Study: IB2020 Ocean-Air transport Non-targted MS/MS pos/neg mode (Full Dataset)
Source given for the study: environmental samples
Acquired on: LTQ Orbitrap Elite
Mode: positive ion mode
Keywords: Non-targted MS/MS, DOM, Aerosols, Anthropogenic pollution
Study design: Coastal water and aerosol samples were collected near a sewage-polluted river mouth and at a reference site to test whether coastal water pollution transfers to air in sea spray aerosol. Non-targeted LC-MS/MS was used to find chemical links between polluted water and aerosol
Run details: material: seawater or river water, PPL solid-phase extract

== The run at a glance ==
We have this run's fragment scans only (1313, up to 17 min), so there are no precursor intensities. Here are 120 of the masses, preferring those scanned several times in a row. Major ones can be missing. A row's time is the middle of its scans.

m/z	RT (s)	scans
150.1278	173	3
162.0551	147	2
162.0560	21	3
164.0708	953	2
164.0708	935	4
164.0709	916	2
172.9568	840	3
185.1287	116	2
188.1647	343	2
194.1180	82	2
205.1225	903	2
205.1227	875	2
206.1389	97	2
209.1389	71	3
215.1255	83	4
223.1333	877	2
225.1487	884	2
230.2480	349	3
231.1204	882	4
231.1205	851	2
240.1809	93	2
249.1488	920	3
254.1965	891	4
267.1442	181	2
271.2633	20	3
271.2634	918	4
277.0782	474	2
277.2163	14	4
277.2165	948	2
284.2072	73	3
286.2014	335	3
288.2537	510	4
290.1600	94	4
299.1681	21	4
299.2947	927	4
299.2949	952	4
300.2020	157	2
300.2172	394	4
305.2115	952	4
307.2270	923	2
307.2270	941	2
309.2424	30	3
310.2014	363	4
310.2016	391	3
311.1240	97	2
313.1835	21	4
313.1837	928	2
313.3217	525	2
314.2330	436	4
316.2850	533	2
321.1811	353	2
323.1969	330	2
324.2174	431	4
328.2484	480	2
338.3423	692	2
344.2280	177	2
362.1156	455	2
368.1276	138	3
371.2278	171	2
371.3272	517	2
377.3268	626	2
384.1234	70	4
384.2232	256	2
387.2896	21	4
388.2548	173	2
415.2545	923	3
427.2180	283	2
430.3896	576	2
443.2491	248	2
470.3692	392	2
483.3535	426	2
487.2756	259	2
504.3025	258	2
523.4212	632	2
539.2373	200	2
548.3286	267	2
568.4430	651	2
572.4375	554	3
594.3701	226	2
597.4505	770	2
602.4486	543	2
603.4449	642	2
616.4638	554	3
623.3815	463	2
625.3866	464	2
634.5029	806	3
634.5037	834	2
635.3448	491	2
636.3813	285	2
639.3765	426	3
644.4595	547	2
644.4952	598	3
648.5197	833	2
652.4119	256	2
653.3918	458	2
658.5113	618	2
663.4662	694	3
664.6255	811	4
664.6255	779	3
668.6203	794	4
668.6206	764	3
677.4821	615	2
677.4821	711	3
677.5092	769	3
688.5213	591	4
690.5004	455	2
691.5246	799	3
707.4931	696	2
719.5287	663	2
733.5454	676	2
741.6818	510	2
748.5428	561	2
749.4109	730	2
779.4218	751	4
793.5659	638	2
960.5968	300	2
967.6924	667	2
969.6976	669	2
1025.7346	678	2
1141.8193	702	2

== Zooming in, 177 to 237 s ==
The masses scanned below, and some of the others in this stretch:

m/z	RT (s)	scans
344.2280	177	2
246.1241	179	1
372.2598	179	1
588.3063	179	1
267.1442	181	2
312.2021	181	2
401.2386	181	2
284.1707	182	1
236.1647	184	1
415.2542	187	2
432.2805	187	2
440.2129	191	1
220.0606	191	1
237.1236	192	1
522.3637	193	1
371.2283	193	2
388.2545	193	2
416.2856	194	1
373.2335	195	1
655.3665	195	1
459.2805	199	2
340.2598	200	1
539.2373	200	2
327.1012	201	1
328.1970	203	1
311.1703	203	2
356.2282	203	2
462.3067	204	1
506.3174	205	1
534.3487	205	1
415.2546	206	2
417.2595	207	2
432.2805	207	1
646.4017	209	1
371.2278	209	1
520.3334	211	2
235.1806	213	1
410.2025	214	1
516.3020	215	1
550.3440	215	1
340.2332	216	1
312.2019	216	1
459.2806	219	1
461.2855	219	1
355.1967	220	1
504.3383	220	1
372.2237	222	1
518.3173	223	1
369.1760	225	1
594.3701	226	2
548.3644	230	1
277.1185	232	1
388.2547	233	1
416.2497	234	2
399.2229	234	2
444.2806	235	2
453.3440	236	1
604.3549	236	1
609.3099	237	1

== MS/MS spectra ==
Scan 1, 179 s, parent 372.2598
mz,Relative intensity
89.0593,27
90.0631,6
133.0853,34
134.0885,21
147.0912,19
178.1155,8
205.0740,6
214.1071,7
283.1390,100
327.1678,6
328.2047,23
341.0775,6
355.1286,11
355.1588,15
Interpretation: Ion formula C16H38NO8+; adduct and structure open. This scan alone may not settle the call. Much of the strong signal is not assigned to this ion.

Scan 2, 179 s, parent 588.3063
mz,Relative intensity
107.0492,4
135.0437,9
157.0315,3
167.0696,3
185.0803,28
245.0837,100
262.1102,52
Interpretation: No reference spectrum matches. Tentative formulas, best first: C25H50NO12S+, score 0.08.

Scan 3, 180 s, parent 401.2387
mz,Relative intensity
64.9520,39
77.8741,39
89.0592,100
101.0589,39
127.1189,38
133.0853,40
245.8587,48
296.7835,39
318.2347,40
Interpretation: Ion formula C17H37O10+; adduct and structure open. This scan alone may not settle the call.

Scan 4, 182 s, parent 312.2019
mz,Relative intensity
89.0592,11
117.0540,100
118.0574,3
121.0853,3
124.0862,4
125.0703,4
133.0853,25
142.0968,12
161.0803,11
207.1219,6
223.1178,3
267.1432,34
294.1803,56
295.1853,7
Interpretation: Ion C13H30NO7+, likely [M+NH4]+ of C13H26O7; structure open. Estimated probability 0.88.
Candidates for C13H26O7 [M+NH4]+, with the chance of each:
- CCOCCOCCOCCOCCOCC(=O)OC, p=0.08
- CCOC(=O)CCOCCOCCOCCOCCO, p=0.07
- not listed, p=0.85
Peak formulas, by exact mass:
- m/z 89.0592 C4H9O2+
- m/z 117.0540 C5H9O3+
- m/z 133.0853 C6H13O3+
- m/z 161.0803 C7H13O4+
- m/z 207.1219 C9H19O5+
- m/z 267.1432 C11H23O7+ (C2H7N lost)

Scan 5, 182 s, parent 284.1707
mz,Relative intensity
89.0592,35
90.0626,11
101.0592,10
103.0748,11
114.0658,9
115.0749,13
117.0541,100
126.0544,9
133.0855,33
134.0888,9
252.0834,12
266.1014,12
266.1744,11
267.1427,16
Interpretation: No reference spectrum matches. Tentative formulas, best first: C11H26NO7+, score 0.75. Under C11H26NO7+: peaks explained: 267.1427 C11H23O7+, 133.0855 C6H13O3+, 117.0541 C5H9O3+, 115.0749 C6H11O2+, 103.0748 C5H11O2+, 101.0592 C5H9O2+, 89.0592 C4H9O2+. Mass differences fit NH3 to 267.1427.

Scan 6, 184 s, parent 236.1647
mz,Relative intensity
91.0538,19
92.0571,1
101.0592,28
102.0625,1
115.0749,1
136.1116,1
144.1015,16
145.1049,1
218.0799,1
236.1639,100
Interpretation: Ion formula C14H22NO2+; adduct and structure open. Estimated probability 0.99.
Candidates, with the chance of each:
- benzyl-(4-methoxy-4-oxobutyl)-dimethylazanium, COC(=O)CCC[N+](C)(C)Cc1ccccc1 as [M]+, p=0.24
- 5-(1-phenylpropan-2-ylamino)pentanoic acid, CC(Cc1ccccc1)NCCCCC(=O)O as [M+H]+, p=0.05
- not listed, p=0.71
Peak formulas, by exact mass:
- m/z 91.0538 C7H7+
- m/z 101.0592 C5H9O2+
- m/z 144.1015 C7H14NO2+ (C7H8 lost)
- m/z 236.1639 C14H22NO2+ (precursor)

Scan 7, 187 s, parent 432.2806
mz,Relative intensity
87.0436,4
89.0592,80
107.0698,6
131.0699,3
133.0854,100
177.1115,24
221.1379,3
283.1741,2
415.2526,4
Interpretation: [M+NH4]+ of C18H38O10, probably Nonaethylene glycol, OCCOCCOCCOCCOCCOCCOCCOCCOCCO. Estimated probability 0.88.
Candidates for C18H38O10 [M+NH4]+, with the chance of each:
- Nonaethylene glycol, OCCOCCOCCOCCOCCOCCOCCOCCOCCO, p=0.88
- not listed, p=0.12
Peak formulas, by exact mass:
- m/z 87.0436 C4H7O2+
- m/z 89.0592 C4H9O2+ (*CCOCCO)
- m/z 107.0698 C4H11O3+ (*OCCOCCO)
- m/z 133.0854 C6H13O3+ (*CCOCCOCCO)
- m/z 177.1115 C8H17O4+ (*CCOCCOCCOCCO)

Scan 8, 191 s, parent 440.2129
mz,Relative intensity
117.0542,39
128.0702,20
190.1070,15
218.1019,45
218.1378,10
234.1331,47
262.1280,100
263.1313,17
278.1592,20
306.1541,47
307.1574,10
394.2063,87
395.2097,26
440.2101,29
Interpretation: Ion formula C18H34NO11+; adduct and structure open. Estimated probability 0.93.
Peak formulas, by exact mass:
- m/z 117.0542 C5H9O3+
- m/z 128.0702 C6H10NO2+
- m/z 190.1070 C8H16NO4+
- m/z 218.1019 C9H16NO5+
- m/z 218.1378 C10H20NO4+
- m/z 234.1331 C10H20NO5+
- m/z 262.1280 C11H20NO6+
- m/z 278.1592 C12H24NO6+
- m/z 306.1541 C13H24NO7+
- m/z 394.2063 C17H32NO9+ (CH2O2 lost)
- m/z 440.2101 C18H34NO11+ (precursor)

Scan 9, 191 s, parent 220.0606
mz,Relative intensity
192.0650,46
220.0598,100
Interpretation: [M+H]+ of C11H9NO4; best candidate, uncertain: 4-hydroxy-8-methoxyquinoline-2-carboxylic acid, COc1cccc2c(O)cc(C(=O)O)nc12. Estimated probability 0.55.
Candidates for C11H9NO4 [M+H]+, with the chance of each:
- 4-hydroxy-8-methoxyquinoline-2-carboxylic acid, COc1cccc2c(O)cc(C(=O)O)nc12, p=0.55
- not listed, p=0.45
Peak formulas, by exact mass:
- m/z 192.0650 C10H10NO3+ (CO lost)
- m/z 220.0598 C11H10NO4+ (precursor)

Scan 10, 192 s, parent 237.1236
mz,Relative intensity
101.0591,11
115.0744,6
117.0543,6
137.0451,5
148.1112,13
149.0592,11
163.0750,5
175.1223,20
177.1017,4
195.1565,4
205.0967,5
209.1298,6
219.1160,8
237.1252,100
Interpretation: Tentative composition C12H17N2O3+. Estimated probability 0.87.
Candidates, with the chance of each:
- Cyclobarbital, CCC1(C2=CCCCC2)C(=O)NC(=O)NC1=O as [M+H]+, p=0.34
- pyrraline, NC(CCCCn1c(C=O)ccc1CO)C(=O)O as [M+H-H2O]+, p=0.08
- not listed, p=0.58
Peak formulas, by exact mass:
- m/z 101.0591 C5H9O2+
- m/z 115.0744 C6H11O2+
- m/z 117.0543 C5H9O3+
- m/z 148.1112 C10H14N+ (C2H3NO3 lost)
- m/z 149.0592 C9H9O2+ (C3H8N2O lost)
- m/z 163.0750 C10H11O2+ (C2H6N2O lost)
- m/z 175.1223 C11H15N2+ (CH2O3 lost)
- m/z 177.1017 C10H13N2O+ (C2H4O2 lost)
- m/z 205.0967 C11H13N2O2+ (CH4O lost)
- m/z 237.1252 C12H17N2O3+ (precursor)

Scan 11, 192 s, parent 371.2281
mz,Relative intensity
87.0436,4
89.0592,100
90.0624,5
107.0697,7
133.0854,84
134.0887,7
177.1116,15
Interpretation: [M+H]+ of C16H34O9; best candidate, uncertain: Octaethylene glycol, OCCOCCOCCOCCOCCOCCOCCOCCO. Estimated probability 0.57. Class: Organooxygen compounds.
Candidates for C16H34O9 [M+H]+, with the chance of each:
- Octaethylene glycol, OCCOCCOCCOCCOCCOCCOCCOCCO, p=0.57
- not listed, p=0.43
Peak formulas, by exact mass:
- m/z 89.0592 C4H9O2+
- m/z 107.0697 C4H11O3+
- m/z 133.0854 C6H13O3+
- m/z 177.1116 C8H17O4+

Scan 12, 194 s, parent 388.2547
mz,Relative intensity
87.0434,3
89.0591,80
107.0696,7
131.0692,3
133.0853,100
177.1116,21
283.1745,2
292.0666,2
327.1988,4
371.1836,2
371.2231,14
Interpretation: Elutes with scan 11, and the two masses fit one molecule, C16H34O9, as [M+H]+ there and [M+NH4]+ here. [M+NH4]+ of C16H34O9, probably Octaethylene glycol, OCCOCCOCCOCCOCCOCCOCCOCCO. Estimated probability 0.89.
Candidates for C16H34O9 [M+NH4]+, with the chance of each:
- Octaethylene glycol, OCCOCCOCCOCCOCCOCCOCCOCCO, p=0.89
- not listed, p=0.11
Peak formulas, by exact mass:
- m/z 89.0591 C4H9O2+ (*CCOCCO)
- m/z 107.0696 C4H11O3+ (*OCCOCCO)
- m/z 133.0853 C6H13O3+ (*CCOCCOCCO)
- m/z 177.1116 C8H17O4+ (*CCOCCOCCOCCO)

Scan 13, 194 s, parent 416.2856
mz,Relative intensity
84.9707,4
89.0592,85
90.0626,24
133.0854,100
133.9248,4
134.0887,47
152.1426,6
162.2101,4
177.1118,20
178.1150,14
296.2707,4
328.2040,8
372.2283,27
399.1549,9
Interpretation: Ion C18H42NO9+, likely [M+NH4]+ of C18H38O9; structure open. Estimated probability 0.78. Class: Organooxygen compounds.
Candidates for C18H38O9 [M+NH4]+, with the chance of each:
- 3,6,9,12,15,18,21,24-octaoxahexacosan-1-ol, CCOCCOCCOCCOCCOCCOCCOCCOCCO, p=0.48
- OCCOCCOCCOCCCCOCCOCCOCCOCCO, p=0.06
- not listed, p=0.46
Peak formulas, by exact mass:
- m/z 89.0592 C4H9O2+
- m/z 133.0854 C6H13O3+
- m/z 152.1426 C10H18N+
- m/z 177.1118 C8H17O4+

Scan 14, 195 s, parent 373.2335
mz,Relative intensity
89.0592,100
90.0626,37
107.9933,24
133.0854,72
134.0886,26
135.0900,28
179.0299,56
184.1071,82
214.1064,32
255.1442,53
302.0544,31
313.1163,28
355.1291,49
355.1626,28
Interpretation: Tentative composition C18H33N2O6+. This scan alone may not settle the call.

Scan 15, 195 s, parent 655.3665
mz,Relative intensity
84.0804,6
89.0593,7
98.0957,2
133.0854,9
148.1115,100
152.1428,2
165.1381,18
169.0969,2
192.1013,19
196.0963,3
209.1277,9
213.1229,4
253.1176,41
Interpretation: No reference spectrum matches. Tentative formulas, best first: C29H55N2O14+, score 0.17. Small ions: 165.1381 C10H17N2+, 148.1115 C10H14N+, 133.0854 C6H13O3+, 89.0593 C4H9O2+, 84.0804 C5H10N+.

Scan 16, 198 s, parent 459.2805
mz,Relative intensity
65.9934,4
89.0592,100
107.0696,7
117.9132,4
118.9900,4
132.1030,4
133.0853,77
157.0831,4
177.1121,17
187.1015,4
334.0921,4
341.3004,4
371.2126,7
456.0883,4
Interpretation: [M+H]+ of C20H42O11, probably decaethylene glycol, OCCOCCOCCOCCOCCOCCOCCOCCOCCOCCO. This scan alone may not settle the call. Estimated probability 0.72.
Candidates for C20H42O11 [M+H]+, with the chance of each:
- decaethylene glycol, OCCOCCOCCOCCOCCOCCOCCOCCOCCOCCO, p=0.72
- not listed, p=0.28
Peak formulas, by exact mass:
- m/z 89.0592 C4H9O2+ (*CCOCCO)
- m/z 107.0696 C4H11O3+ (*OCCOCCO)
- m/z 133.0853 C6H13O3+ (*CCOCCOCCO)
- m/z 177.1121 C8H17O4+ (*CCOCCOCCOCCO)

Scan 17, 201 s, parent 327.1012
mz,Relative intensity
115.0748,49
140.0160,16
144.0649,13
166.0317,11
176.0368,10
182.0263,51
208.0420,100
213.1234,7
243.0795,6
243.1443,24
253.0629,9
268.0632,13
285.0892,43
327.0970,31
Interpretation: Ion C14H19N2O5S+, likely [M+H]+ of C14H18N2O5S; structure open. Estimated probability 0.96. Class: Carboxylic acids and derivatives.
Candidates for C14H18N2O5S [M+H]+, with the chance of each:
- COC(=O)C(CSc1cc(NC(C)=O)ccc1O)NC(C)=O (in silico), p=0.20
- not listed, p=0.80
Peak formulas, by exact mass:
- m/z 115.0748 C6H11O2+
- m/z 140.0160 C6H6NOS+
- m/z 144.0649 C6H10NO3+
- m/z 166.0317 C8H8NOS+
- m/z 176.0368 C6H10NO3S+
- m/z 182.0263 C8H8NO2S+
- m/z 208.0420 C10H10NO2S+
- m/z 213.1234 C10H17N2O3+
- m/z 243.0795 C10H15N2O3S+ (C4H4O2 lost)
- m/z 253.0629 C11H13N2O3S+ (C3H6O2 lost)
- m/z 268.0632 C12H14NO4S+ (C2H5NO lost)
- m/z 285.0892 C12H17N2O4S+ (C2H2O lost)
- m/z 327.0970 C14H19N2O5S+ (precursor)

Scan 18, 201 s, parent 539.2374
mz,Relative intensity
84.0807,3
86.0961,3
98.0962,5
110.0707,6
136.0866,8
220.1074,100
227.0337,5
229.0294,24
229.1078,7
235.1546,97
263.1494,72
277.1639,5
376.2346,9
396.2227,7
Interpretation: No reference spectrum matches. Formula: undetermined. Small ions: 136.0866 C7H10N3+, 110.0707 C5H8N3+.

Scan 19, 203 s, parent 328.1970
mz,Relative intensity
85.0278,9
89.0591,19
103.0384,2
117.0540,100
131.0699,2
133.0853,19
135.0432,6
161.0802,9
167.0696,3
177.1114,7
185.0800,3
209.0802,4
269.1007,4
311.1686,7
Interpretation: [M+NH4]+ of C13H26O8, probably COC(=O)COCCOCCOCCOCCOCCO. Estimated probability 0.72. Class: Carboxylic acids and derivatives.
Candidates for C13H26O8 [M+NH4]+, with the chance of each:
- COC(=O)COCCOCCOCCOCCOCCO, p=0.72
- not listed, p=0.28
Peak formulas, by exact mass:
- m/z 85.0278 C4H5O2+
- m/z 89.0591 C4H9O2+ (*CCOCCO)
- m/z 117.0540 C5H9O3+
- m/z 133.0853 C6H13O3+ (*CCOCCOCCO)
- m/z 135.0432 C8H7O2+
- m/z 161.0802 C7H13O4+
- m/z 177.1114 C8H17O4+ (*CCOCCOCCOCCO)
- m/z 311.1686 C13H27O8+ (NH3 lost)

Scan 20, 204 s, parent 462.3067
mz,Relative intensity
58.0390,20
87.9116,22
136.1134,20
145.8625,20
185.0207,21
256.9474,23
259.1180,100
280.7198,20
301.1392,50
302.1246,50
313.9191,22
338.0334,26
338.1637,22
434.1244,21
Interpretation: Tentative composition C23H44NO8+. This scan alone may not settle the call.

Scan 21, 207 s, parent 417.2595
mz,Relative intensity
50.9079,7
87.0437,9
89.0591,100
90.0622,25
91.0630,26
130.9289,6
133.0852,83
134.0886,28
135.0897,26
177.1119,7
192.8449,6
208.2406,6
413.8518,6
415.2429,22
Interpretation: [M+H]+ of C18H38O10, probably Nonaethylene glycol, OCCOCCOCCOCCOCCOCCOCCOCCOCCO. Estimated probability 0.82. Class: Organooxygen compounds. The selected precursor is its M+2 isotope peak.

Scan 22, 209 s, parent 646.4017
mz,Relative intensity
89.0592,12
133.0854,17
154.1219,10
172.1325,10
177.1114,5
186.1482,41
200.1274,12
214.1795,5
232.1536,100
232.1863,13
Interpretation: Tentative composition C29H60NO14+. Estimated probability 0.51.
Peak formulas, by exact mass:
- m/z 89.0592 C4H9O2+
- m/z 133.0854 C6H13O3+
- m/z 154.1219 C9H16NO+
- m/z 172.1325 C9H18NO2+
- m/z 177.1114 C8H17O4+
- m/z 186.1482 C10H20NO2+
- m/z 200.1274 C10H18NO3+
- m/z 214.1795 C12H24NO2+
- m/z 232.1536 C11H22NO4+

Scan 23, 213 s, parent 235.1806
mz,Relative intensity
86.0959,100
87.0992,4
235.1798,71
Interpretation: Ion C14H23N2O+, likely [M+H]+ of C14H22N2O; structure open. Estimated probability 0.95.
Peak formulas, by exact mass:
- m/z 86.0959 C5H12N+
- m/z 235.1798 C14H23N2O+ (precursor)

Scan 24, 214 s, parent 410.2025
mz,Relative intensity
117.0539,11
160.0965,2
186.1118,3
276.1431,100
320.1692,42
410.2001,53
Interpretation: Tentative composition C17H32NO10+. Estimated probability 0.61.
Peak formulas, by exact mass:
- m/z 117.0539 C5H9O3+
- m/z 276.1431 C12H22NO6+
- m/z 320.1692 C14H26NO7+ (C3H6O3 lost)
- m/z 410.2001 C17H32NO10+ (precursor)

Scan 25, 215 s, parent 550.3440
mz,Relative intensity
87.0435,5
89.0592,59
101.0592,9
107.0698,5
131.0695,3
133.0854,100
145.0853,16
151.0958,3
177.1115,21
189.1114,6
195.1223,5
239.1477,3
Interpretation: Tentatively OCCOCCOCCOCC(COCCOCCO)(COCCOCCO)COCCOCCO or a related isomer (C23H48O13, [M+NH4]+). Estimated probability 0.52.
Peak formulas, by exact mass:
- m/z 87.0435 C4H7O2+
- m/z 89.0592 C4H9O2+
- m/z 101.0592 C5H9O2+
- m/z 107.0698 C4H11O3+
- m/z 133.0854 C6H13O3+
- m/z 145.0853 C7H13O3+
- m/z 177.1115 C8H17O4+
- m/z 189.1114 C9H17O4+
- m/z 195.1223 C8H19O5+

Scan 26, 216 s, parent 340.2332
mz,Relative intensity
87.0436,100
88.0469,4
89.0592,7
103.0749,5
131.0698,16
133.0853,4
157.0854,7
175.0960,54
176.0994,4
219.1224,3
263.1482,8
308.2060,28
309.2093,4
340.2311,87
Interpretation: Tentative composition C15H34NO7+. This scan alone may not settle the call. Estimated probability 0.75.
Peak formulas, by exact mass:
- m/z 87.0436 C4H7O2+
- m/z 89.0592 C4H9O2+
- m/z 103.0749 C5H11O2+
- m/z 131.0698 C6H11O3+
- m/z 133.0853 C6H13O3+
- m/z 157.0854 C8H13O3+
- m/z 175.0960 C8H15O4+
- m/z 263.1482 C12H23O6+
- m/z 308.2060 C14H30NO6+ (CH4O lost)
- m/z 340.2311 C15H34NO7+ (precursor)

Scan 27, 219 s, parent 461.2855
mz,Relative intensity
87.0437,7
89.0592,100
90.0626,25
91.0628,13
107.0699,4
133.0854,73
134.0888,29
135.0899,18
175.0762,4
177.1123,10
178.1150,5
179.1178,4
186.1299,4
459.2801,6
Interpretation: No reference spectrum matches. Formula: undetermined. Small ions: 133.0854 C6H13O3+, 89.0592 C4H9O2+, 87.0437 C4H7O2+.

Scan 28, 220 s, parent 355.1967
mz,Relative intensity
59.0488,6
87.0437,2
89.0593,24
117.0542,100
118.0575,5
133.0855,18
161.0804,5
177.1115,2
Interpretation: [M+H]+ of C15H30O9; best candidate, uncertain: COC(=O)COCCOCCOCCOCCOCCOCCO. Estimated probability 0.62. Class: Carboxylic acids and derivatives.
Candidates for C15H30O9 [M+H]+, with the chance of each:
- COC(=O)COCCOCCOCCOCCOCCOCCO, p=0.62
- not listed, p=0.38
Peak formulas, by exact mass:
- m/z 59.0488 C3H7O+
- m/z 89.0593 C4H9O2+
- m/z 117.0542 C5H9O3+
- m/z 133.0855 C6H13O3+
- m/z 161.0804 C7H13O4+

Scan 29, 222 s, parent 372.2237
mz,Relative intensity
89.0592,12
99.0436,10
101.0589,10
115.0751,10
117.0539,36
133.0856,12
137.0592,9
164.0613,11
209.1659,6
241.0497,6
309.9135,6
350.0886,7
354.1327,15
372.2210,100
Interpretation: Elutes with scan 28, and together they fit one molecule, C15H30O9, as [M+H]+ there and [M+NH4]+ here. Going by this scan only: [M+NH4]+ of C15H30O9, probably O=C(O)CCOCCOCCOCCOCCOCCOCCO. Estimated probability 0.70.
Candidates for C15H30O9 [M+NH4]+, with the chance of each:
- O=C(O)CCOCCOCCOCCOCCOCCOCCO, p=0.70
- not listed, p=0.30
Peak formulas, by exact mass:
- m/z 89.0592 C4H9O2+ (*CCOCCO)
- m/z 99.0436 C5H7O2+
- m/z 101.0589 C5H9O2+
- m/z 115.0751 C6H11O2+
- m/z 117.0539 C5H9O3+
- m/z 133.0856 C6H13O3+ (*CCOCCOCCO)
- m/z 137.0592 C8H9O2+
- m/z 164.0613 C13H8+•
- m/z 372.2210 C15H34NO9+ (precursor)

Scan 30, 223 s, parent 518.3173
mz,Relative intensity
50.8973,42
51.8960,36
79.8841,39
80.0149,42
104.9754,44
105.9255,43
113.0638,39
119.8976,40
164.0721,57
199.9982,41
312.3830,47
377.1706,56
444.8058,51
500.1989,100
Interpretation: Ion formula C22H48NO12+; adduct and structure open. This scan alone may not settle the call.

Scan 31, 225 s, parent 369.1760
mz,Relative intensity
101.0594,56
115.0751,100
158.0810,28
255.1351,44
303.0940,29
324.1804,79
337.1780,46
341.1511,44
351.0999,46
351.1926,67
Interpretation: Ion formula C15H29O10+; adduct and structure open. This scan alone may not settle the call.

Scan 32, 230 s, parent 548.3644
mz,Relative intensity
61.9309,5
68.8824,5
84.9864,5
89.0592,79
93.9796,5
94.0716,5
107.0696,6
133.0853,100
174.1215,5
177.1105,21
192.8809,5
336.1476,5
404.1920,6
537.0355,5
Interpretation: Ion C24H54NO12+, likely [M+NH4]+ of C24H50O12; structure open. Estimated probability 0.88. Class: Organooxygen compounds. This scan alone may not settle the call.
Candidates for C24H50O12 [M+NH4]+, with the chance of each:
- CCOCCOCCOCCOCCOCCOCCOCCOCCOCCOCCOCCO (in silico), p=0.07
- OCCOCCOCCOCCOCCCCOCCOCCOCCOCCOCCOCCO (in silico), p=0.03
- not listed, p=0.90
Peak formulas, by exact mass:
- m/z 89.0592 C4H9O2+
- m/z 107.0696 C4H11O3+
- m/z 133.0853 C6H13O3+
- m/z 177.1105 C8H17O4+

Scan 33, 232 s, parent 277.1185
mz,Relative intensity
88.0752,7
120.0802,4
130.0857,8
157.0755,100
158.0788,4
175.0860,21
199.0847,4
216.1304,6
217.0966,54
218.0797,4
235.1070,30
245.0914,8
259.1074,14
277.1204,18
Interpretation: Ion C14H17N2O4+, likely [M+H]+ of C14H16N2O4; structure open. Estimated probability 0.87.
Candidates for C14H16N2O4 [M+H]+, with the chance of each:
- COC(=O)C1CC2(O)c3ccccc3NC2N1C(C)=O, p=0.14
- COC(=O)C(Cc1c(O)[nH]c2ccccc12)NC(C)=O, p=0.05
- methyl 2-acetamido-3-(1-hydroxyindol-3-yl)propanoate, COC(=O)C(Cc1cn(O)c2ccccc12)NC(C)=O, p=0.04
- not listed, p=0.77
Peak formulas, by exact mass:
- m/z 88.0752 C4H10NO+
- m/z 130.0857 C6H12NO2+
- m/z 157.0755 C10H9N2+
- m/z 175.0860 C10H11N2O+
- m/z 217.0966 C12H13N2O2+ (C2H4O2 lost)
- m/z 218.0797 C12H12NO3+ (C2H5NO lost)
- m/z 235.1070 C12H15N2O3+ (C2H2O lost)
- m/z 245.0914 C13H13N2O3+ (CH4O lost)
- m/z 259.1074 C14H15N2O3+ (H2O lost)
- m/z 277.1204 C14H17N2O4+ (precursor)

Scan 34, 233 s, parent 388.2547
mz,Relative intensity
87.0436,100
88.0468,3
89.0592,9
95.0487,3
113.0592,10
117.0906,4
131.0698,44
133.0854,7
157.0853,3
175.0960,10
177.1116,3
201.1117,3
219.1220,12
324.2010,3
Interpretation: Tentatively Octaethylene glycol, OCCOCCOCCOCCOCCOCCOCCOCCO or a related isomer (C16H34O9, [M+NH4]+). Estimated probability 0.66. Class: Organooxygen compounds.
Candidates for C16H34O9 [M+NH4]+, with the chance of each:
- Octaethylene glycol, OCCOCCOCCOCCOCCOCCOCCOCCO, p=0.33
- not listed, p=0.67
Peak formulas, by exact mass:
- m/z 87.0436 C4H7O2+
- m/z 89.0592 C4H9O2+
- m/z 113.0592 C6H9O2+
- m/z 131.0698 C6H11O3+
- m/z 133.0854 C6H13O3+
- m/z 175.0960 C8H15O4+

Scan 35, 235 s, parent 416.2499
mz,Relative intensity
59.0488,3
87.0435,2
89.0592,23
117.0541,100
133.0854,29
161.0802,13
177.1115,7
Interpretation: [M+NH4]+ of C17H34O10, probably COC(=O)COCCOCCOCCOCCOCCOCCOCCO. Estimated probability 0.70. Class: Carboxylic acids and derivatives.
Candidates for C17H34O10 [M+NH4]+, with the chance of each:
- COC(=O)COCCOCCOCCOCCOCCOCCOCCO, p=0.70
- O=C(O)CCOCCOCCOCCOCCOCCOCCOCCO, p=0.04
- not listed, p=0.26
Peak formulas, by exact mass:
- m/z 89.0592 C4H9O2+ (*CCOCCO)
- m/z 117.0541 C5H9O3+
- m/z 133.0854 C6H13O3+ (*CCOCCOCCO)
- m/z 161.0802 C7H13O4+
- m/z 177.1115 C8H17O4+ (*CCOCCOCCOCCO)

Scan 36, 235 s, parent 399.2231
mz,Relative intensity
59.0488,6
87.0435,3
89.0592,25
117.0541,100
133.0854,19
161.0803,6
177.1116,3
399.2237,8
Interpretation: Elutes with scan 35, and together they fit one molecule, C17H34O10, as [M+NH4]+ there and [M+H]+ here. [M+H]+ of C17H34O10; best candidate, uncertain: COC(=O)COCCOCCOCCOCCOCCOCCOCCO. Estimated probability 0.60. Class: Carboxylic acids and derivatives.
Candidates for C17H34O10 [M+H]+, with the chance of each:
- COC(=O)COCCOCCOCCOCCOCCOCCOCCO, p=0.60
- O=C(O)CCOCCOCCOCCOCCOCCOCCOCCO, p=0.05
- not listed, p=0.35
Peak formulas, by exact mass:
- m/z 59.0488 C3H7O+
- m/z 89.0592 C4H9O2+
- m/z 117.0541 C5H9O3+
- m/z 133.0854 C6H13O3+
- m/z 161.0803 C7H13O4+
- m/z 399.2237 C17H35O10+ (precursor)

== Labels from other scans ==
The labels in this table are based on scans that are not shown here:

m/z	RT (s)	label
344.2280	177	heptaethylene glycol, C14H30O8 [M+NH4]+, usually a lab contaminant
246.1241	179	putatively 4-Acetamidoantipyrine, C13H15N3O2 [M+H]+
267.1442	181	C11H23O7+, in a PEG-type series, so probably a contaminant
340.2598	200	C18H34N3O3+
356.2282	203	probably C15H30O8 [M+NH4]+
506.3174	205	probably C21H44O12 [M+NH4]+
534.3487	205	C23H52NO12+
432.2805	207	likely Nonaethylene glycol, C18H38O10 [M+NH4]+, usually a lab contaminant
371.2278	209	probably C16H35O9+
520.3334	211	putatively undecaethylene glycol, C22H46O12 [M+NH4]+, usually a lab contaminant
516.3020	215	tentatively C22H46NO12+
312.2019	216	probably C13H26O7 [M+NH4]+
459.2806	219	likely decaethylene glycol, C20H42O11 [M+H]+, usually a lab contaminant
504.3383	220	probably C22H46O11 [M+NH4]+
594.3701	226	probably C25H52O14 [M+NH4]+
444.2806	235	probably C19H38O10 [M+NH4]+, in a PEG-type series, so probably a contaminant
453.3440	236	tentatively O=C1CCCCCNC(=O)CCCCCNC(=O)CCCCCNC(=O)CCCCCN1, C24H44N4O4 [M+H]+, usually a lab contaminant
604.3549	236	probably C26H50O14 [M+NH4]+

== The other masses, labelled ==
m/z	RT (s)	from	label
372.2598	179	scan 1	probably C16H38NO8+ (the spectrum may be mixed)
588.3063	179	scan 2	unlabelled
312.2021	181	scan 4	probably C13H26O7 [M+NH4]+
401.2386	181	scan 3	probably C17H37O10+
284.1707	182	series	probably a PEG-type polymer or detergent, in a series 44.026 Da apart in neutral mass
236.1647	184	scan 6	C14H22NO2+
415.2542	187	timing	probably [M+H]+ of the molecule that gives 432.2805 (likely Nonaethylene glycol), usually a lab contaminant
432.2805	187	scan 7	likely Nonaethylene glycol, C18H38O10 [M+NH4]+, usually a lab contaminant
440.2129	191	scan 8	C18H34NO11+
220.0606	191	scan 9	tentatively 4-hydroxy-8-methoxyquinoline-2-carboxylic acid, C11H9NO4 [M+H]+
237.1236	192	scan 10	tentatively C12H17N2O3+
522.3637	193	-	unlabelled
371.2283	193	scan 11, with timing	probably [M+H]+ of the molecule that gives 388.2545 (likely Octaethylene glycol), usually a lab contaminant
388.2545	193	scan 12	likely Octaethylene glycol, C16H34O9 [M+NH4]+, usually a lab contaminant
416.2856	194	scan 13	probably C18H38O9 [M+NH4]+
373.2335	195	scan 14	tentatively C18H33N2O6+
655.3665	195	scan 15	unlabelled
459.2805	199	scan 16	likely decaethylene glycol, C20H42O11 [M+H]+, usually a lab contaminant
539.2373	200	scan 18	unlabelled
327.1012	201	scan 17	probably C14H18N2O5S [M+H]+
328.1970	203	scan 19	likely COC(=O)COCCOCCOCCOCCOCCO, C13H26O8 [M+NH4]+, usually a lab contaminant
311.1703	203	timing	probably [M+H]+ of the molecule that gives 328.1970 (likely COC(=O)COCCOCCOCCOCCOCCO), usually a lab contaminant
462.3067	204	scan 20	tentatively C23H44NO8+
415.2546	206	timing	probably [M+H]+ of the molecule that gives 432.2805 (likely Nonaethylene glycol), usually a lab contaminant
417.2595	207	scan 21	perhaps an isotope peak of C18H39O10+
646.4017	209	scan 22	tentatively C29H60NO14+
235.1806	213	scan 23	probably C14H22N2O [M+H]+
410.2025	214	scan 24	tentatively C17H32NO10+
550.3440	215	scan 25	tentatively OCCOCCOCCOCC(COCCOCCO)(COCCOCCO)COCCOCCO or an isomer, C23H48O13 [M+NH4]+, usually a lab contaminant
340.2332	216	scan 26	tentatively C15H34NO7+
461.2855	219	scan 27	unlabelled
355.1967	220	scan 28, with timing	tentatively COC(=O)COCCOCCOCCOCCOCCOCCO, C15H30O9 [M+H]+, usually a lab contaminant, though it may just be [M+H]+ of the molecule that gives 372.2237 (likely O=C(O)CCOCCOCCOCCOCCOCCOCCO), usually a lab contaminant
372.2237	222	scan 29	likely O=C(O)CCOCCOCCOCCOCCOCCOCCO, C15H30O9 [M+NH4]+, usually a lab contaminant
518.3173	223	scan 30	probably C22H48NO12+
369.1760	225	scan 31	probably C15H29O10+
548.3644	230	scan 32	probably C24H50O12 [M+NH4]+
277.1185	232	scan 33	probably C14H16N2O4 [M+H]+
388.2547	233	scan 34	tentatively Octaethylene glycol or an isomer, C16H34O9 [M+NH4]+, usually a lab contaminant
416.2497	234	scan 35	likely COC(=O)COCCOCCOCCOCCOCCOCCOCCO, C17H34O10 [M+NH4]+, usually a lab contaminant
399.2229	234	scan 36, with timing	probably [M+H]+ of the molecule that gives 416.2497 (likely COC(=O)COCCOCCOCCOCCOCCOCCOCCO), usually a lab contaminant
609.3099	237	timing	probably [M+Na]+ of the molecule that gives 604.3549 (C26H50O14)

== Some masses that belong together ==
- At 187 s, 2 masses probably come from one molecule, likely Nonaethylene glycol (C18H38O10), usually a lab contaminant: 432.2805 [M+NH4]+ and 415.2542 [M+H]+.
- At 193 s, 2 masses probably come from one molecule, likely Octaethylene glycol (C16H34O9), usually a lab contaminant: 388.2545 [M+NH4]+ and 371.2283 [M+H]+.
- At 203 s, 2 masses probably come from one molecule, likely COC(=O)COCCOCCOCCOCCOCCO (C13H26O8), usually a lab contaminant: 328.1970 [M+NH4]+ and 311.1703 [M+H]+.
- At 207 s, 2 masses probably come from one molecule, likely Nonaethylene glycol (C18H38O10), usually a lab contaminant: 432.2805 [M+NH4]+ and 415.2546 [M+H]+.
- At 234 s, 2 masses probably come from one molecule, likely COC(=O)COCCOCCOCCOCCOCCOCCOCCO (C17H34O10), usually a lab contaminant: 416.2497 [M+NH4]+ and 399.2229 [M+H]+.
- At 236 s, 2 masses probably come from one molecule, C26H50O14: 604.3549 [M+NH4]+ and 609.3099 [M+Na]+.